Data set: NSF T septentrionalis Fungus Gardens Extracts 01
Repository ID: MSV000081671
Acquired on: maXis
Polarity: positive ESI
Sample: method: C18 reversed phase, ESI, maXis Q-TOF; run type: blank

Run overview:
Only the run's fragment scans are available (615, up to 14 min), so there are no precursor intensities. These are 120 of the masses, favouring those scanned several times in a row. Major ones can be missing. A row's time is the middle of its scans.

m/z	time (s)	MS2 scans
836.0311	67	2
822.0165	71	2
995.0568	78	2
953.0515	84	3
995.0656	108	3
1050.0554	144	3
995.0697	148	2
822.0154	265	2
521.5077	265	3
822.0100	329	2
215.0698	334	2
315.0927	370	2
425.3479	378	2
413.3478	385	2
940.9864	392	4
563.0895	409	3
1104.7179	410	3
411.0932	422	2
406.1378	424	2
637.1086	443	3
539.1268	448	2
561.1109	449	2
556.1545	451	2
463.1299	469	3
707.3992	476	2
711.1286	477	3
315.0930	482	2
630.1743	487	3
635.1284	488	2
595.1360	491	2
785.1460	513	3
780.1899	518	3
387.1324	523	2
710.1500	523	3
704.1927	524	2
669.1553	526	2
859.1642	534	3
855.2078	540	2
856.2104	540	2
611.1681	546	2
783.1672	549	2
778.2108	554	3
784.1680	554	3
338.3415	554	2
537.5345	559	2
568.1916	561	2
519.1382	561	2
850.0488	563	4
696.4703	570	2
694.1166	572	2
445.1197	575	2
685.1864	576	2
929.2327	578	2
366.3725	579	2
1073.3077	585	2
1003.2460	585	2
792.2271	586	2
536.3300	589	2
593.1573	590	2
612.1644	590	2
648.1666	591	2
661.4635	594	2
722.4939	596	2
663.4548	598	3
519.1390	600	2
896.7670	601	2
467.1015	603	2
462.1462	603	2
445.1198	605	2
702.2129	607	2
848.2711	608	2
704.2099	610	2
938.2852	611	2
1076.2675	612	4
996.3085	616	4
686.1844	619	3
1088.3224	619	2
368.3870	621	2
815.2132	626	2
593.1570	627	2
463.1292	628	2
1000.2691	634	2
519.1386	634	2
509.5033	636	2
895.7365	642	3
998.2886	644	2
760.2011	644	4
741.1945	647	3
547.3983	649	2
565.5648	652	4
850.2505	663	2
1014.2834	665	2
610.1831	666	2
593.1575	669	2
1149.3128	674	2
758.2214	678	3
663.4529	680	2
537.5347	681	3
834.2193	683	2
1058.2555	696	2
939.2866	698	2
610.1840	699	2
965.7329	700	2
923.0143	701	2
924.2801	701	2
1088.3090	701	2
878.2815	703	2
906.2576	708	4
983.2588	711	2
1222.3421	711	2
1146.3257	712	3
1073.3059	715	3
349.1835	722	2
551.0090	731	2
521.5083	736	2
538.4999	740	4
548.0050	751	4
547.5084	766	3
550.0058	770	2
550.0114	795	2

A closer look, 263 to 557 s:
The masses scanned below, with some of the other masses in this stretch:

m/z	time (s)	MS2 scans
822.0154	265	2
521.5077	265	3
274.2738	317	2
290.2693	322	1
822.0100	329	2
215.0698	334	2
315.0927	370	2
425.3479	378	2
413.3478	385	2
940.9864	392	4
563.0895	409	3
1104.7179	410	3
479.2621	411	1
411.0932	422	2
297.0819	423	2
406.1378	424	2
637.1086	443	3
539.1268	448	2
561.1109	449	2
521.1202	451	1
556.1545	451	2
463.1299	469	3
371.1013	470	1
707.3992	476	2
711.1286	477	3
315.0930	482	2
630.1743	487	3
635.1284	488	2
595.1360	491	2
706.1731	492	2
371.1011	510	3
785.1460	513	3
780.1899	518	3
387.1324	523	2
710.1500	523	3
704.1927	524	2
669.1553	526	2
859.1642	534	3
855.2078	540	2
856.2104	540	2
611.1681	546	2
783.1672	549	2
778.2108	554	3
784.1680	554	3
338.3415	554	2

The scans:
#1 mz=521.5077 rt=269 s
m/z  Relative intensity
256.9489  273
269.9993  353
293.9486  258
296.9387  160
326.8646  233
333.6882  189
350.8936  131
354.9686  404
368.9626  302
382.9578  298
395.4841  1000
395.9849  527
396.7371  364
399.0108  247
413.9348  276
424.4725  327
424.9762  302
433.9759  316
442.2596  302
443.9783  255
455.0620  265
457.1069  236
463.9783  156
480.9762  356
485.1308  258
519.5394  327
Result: Reads as inorganic or metal-containing ion. Confidence 0.65.

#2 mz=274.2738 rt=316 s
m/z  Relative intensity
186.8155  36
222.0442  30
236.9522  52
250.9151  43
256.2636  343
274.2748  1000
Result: Ion C16H36NO2+, likely [M+H]+ of C16H35NO2; structure open. Confidence 0.71.
Peak formulas, by exact mass:
274.2748 C16H36NO2+ (precursor)
256.2636 C16H34NO+ (loss of H2O)

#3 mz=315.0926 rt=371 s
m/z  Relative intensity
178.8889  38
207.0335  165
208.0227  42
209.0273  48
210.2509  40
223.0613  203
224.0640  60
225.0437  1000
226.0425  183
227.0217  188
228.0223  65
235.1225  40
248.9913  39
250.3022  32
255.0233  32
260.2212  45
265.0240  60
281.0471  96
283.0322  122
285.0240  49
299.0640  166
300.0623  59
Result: Reads as siloxane background ion. Confidence 0.95.

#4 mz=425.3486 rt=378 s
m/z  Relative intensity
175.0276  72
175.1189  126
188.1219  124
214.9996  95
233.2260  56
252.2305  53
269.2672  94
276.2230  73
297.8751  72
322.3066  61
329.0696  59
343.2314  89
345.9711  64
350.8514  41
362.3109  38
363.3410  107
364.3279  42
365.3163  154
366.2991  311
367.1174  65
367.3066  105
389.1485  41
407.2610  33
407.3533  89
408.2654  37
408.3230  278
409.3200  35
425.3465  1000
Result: Ion C23H45N4O3+, likely [M+H]+ of C23H44N4O3; structure open.

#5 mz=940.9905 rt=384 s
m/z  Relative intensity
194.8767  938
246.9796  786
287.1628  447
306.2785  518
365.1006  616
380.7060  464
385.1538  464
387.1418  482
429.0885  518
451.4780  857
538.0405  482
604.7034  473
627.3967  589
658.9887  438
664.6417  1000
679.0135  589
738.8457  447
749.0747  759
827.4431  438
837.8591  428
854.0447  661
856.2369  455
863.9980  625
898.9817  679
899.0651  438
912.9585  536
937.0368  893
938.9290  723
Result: Losses from the precursor: C2H4 to 912.9585, C2H2O to 898.9817.

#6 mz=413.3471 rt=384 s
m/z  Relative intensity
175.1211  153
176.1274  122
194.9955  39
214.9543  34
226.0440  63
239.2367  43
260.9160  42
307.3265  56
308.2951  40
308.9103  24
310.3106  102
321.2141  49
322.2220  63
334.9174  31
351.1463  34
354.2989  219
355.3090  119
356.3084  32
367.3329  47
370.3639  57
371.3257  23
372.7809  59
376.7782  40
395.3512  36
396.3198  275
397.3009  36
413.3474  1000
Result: Ion C22H45N4O3+, likely [M+H]+ of C22H44N4O3; structure open. This scan alone may not settle the call. Confidence 0.75.
Ranked candidates for C22H44N4O3 [M+H]+:
N=C(N)NCCCCNC(=O)CCCCCCCCCCCCCCCC(=O)O (in silico) (8%)
C16:0 N-Acyl Arginine, CCCCCCCCCCCCCCCC(=O)NC(CCCN=C(N)N)C(=O)O (4%)
none of these (88%)
Peak formulas, by exact mass:
413.3474 C22H45N4O3+ (precursor)
396.3198 C22H42N3O3+ (loss of NH3)
371.3257 C21H43N2O3+ (loss of CH2N2)
354.2989 C21H40NO3+ (loss of CH5N3)
310.3106 C20H40NO+ (loss of C2H5N3O2)
308.2951 C20H38NO+ (loss of C2H7N3O2)
239.2367 C16H31O+ (loss of C6H14N4O2)
176.1274 C8H18NO3+

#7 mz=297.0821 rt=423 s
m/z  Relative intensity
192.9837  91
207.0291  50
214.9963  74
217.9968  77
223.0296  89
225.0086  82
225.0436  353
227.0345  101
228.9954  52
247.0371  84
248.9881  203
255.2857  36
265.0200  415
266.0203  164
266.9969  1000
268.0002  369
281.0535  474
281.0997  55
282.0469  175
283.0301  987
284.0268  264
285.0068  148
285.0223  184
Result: Reads as siloxane background ion. This scan alone may not settle the call. Confidence 0.93.

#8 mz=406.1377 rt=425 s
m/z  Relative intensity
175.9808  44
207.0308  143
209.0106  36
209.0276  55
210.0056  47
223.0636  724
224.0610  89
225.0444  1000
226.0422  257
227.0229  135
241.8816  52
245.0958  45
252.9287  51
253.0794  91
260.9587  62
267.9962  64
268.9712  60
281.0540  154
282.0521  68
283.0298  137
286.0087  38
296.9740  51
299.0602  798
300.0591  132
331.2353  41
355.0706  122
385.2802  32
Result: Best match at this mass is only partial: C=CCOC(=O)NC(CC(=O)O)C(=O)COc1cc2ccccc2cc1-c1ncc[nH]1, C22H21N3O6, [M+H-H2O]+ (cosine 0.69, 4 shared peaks).

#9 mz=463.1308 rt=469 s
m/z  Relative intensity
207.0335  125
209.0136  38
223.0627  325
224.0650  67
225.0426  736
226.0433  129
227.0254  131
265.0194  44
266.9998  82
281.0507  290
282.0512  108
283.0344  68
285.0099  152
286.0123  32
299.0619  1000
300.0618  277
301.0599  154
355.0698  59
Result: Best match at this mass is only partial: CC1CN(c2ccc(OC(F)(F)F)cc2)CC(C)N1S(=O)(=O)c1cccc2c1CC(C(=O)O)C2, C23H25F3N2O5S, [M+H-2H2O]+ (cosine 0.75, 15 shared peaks).

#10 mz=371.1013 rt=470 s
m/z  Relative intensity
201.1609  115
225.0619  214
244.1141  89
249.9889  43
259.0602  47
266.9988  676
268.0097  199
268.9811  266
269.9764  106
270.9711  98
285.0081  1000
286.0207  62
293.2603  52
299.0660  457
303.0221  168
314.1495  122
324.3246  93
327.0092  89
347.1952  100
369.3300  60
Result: Reads as siloxane background ion. This scan alone may not settle the call. Confidence 0.93.

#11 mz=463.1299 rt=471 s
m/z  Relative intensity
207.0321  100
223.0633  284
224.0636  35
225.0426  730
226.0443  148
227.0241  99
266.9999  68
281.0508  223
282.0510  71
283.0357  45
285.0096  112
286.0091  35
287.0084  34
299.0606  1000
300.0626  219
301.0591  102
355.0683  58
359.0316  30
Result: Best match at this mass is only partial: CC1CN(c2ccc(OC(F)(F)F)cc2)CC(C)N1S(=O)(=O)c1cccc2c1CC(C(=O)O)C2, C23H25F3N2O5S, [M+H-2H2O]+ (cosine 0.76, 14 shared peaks).

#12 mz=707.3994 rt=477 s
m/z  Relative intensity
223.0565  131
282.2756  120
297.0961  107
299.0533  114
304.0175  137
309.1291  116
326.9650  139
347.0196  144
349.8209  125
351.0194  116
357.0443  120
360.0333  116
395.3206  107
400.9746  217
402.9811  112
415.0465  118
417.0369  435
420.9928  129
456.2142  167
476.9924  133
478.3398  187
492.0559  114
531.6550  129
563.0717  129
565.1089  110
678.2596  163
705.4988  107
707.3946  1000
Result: Tentative composition C36H60NaO12+. This ion alone may not settle the call.

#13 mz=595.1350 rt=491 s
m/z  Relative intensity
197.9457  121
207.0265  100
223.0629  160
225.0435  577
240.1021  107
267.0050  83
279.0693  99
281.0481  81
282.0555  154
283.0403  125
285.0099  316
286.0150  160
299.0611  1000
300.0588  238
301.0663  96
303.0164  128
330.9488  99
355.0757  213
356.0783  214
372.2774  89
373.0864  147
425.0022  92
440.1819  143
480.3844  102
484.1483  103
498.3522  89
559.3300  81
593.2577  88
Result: Reads as siloxane background ion. This scan alone may not settle the call. Confidence 0.93.

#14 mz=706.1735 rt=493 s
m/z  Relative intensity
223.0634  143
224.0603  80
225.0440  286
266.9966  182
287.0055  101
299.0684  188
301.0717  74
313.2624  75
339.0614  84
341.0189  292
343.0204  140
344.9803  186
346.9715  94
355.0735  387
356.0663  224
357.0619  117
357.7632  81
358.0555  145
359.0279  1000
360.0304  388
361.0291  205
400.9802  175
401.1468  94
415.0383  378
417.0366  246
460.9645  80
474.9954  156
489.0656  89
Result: Reads as siloxane background ion. This scan alone may not settle the call. Confidence 0.93.

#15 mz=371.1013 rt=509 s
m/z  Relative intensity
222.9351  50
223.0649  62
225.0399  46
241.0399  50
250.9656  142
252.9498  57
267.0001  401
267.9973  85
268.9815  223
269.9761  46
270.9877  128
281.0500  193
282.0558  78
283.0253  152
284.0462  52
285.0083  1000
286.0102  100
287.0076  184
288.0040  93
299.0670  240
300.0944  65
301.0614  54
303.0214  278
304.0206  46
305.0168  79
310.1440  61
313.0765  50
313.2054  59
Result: Reads as siloxane background ion. Confidence 0.95.

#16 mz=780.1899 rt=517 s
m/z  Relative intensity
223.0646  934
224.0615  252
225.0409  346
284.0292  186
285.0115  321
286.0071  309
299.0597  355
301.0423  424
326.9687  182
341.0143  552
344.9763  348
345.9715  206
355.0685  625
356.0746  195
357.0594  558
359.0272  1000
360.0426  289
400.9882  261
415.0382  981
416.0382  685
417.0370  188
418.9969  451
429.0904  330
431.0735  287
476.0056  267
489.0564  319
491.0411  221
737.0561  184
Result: Reads as siloxane background ion. Confidence 0.95.

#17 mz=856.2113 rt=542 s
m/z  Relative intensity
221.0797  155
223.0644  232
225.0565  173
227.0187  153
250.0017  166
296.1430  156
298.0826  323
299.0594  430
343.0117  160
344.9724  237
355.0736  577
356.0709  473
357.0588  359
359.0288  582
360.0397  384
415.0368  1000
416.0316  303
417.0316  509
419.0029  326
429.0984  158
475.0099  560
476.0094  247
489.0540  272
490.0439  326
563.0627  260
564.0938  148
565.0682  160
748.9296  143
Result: Tentative composition C42H40NaO18+. What was isolated is the M+1 isotope of that ion. Confidence 0.79.

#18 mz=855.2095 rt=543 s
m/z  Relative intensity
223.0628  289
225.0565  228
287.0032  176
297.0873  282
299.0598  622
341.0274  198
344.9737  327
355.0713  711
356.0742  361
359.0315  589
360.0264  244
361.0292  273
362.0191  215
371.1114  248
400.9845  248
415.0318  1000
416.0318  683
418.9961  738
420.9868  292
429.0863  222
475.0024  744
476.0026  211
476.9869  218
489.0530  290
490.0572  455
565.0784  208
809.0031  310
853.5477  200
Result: Tentative composition C42H40NaO18+. Confidence 0.82.
Peak formulas, by exact mass:
489.0530 C18H17O16+
415.0318 C10H16NaO16+
400.9845 C10H9O17+
356.0742 C15H16O10+•
297.0873 C19H14NaO2+
287.0032 C10H7O10+

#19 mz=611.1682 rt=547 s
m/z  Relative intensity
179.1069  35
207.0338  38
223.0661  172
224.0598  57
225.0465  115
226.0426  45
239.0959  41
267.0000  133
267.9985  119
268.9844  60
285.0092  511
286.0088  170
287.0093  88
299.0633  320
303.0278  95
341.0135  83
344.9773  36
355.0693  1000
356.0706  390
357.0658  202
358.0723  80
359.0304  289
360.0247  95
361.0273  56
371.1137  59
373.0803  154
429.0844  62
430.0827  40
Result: Reads as siloxane background ion. Confidence 0.95.

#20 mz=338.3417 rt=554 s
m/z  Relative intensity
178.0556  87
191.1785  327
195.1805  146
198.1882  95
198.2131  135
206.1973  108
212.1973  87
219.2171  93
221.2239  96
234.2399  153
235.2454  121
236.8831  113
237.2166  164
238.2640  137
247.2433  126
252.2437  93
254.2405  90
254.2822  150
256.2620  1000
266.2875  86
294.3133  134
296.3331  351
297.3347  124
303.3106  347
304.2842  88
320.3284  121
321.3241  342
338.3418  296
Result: Tentative composition C22H44NO+. Some main peaks are unassigned, so the spectrum may be mixed.

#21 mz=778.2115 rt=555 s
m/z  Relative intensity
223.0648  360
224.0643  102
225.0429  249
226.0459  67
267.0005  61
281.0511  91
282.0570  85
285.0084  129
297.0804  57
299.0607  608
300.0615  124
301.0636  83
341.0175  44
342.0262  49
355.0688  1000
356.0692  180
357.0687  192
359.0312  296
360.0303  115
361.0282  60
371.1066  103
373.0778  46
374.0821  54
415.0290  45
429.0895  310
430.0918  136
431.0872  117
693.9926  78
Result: Reads as siloxane background ion. Confidence 0.95.

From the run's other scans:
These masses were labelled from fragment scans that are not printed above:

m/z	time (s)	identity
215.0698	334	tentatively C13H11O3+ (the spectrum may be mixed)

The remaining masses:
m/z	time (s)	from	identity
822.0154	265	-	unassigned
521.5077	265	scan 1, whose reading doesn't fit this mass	unassigned
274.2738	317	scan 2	probably C16H35NO2 [M+H]+
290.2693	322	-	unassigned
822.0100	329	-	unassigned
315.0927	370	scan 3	probably a siloxane background ion
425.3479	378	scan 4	probably C23H44N4O3 [M+H]+
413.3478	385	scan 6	probably C22H44N4O3 [M+H]+
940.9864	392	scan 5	unassigned
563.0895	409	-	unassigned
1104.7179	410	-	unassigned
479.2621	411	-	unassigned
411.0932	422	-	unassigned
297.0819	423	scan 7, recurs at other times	probably a siloxane background ion (perhaps background, or a peak's tail)
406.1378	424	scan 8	unassigned
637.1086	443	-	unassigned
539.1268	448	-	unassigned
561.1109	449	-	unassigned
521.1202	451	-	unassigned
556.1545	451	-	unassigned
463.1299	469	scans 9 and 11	unassigned
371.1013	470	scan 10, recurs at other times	probably a siloxane background ion (perhaps background, or a peak's tail)
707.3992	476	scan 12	tentatively C36H60NaO12+
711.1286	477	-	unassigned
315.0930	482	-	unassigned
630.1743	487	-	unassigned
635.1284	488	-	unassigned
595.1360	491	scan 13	probably a siloxane background ion
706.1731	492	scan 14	probably a siloxane background ion
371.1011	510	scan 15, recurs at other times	probably a siloxane background ion (perhaps background, or a peak's tail)
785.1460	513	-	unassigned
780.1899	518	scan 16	probably a siloxane background ion
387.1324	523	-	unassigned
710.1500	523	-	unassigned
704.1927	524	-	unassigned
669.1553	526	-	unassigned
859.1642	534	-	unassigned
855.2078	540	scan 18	tentatively C42H40NaO18+
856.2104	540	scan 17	perhaps an isotope peak of C42H40NaO18+
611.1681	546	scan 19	probably a siloxane background ion
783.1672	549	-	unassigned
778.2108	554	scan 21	probably a siloxane background ion
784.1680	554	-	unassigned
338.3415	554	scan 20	tentatively C22H44NO+ (the spectrum may be mixed)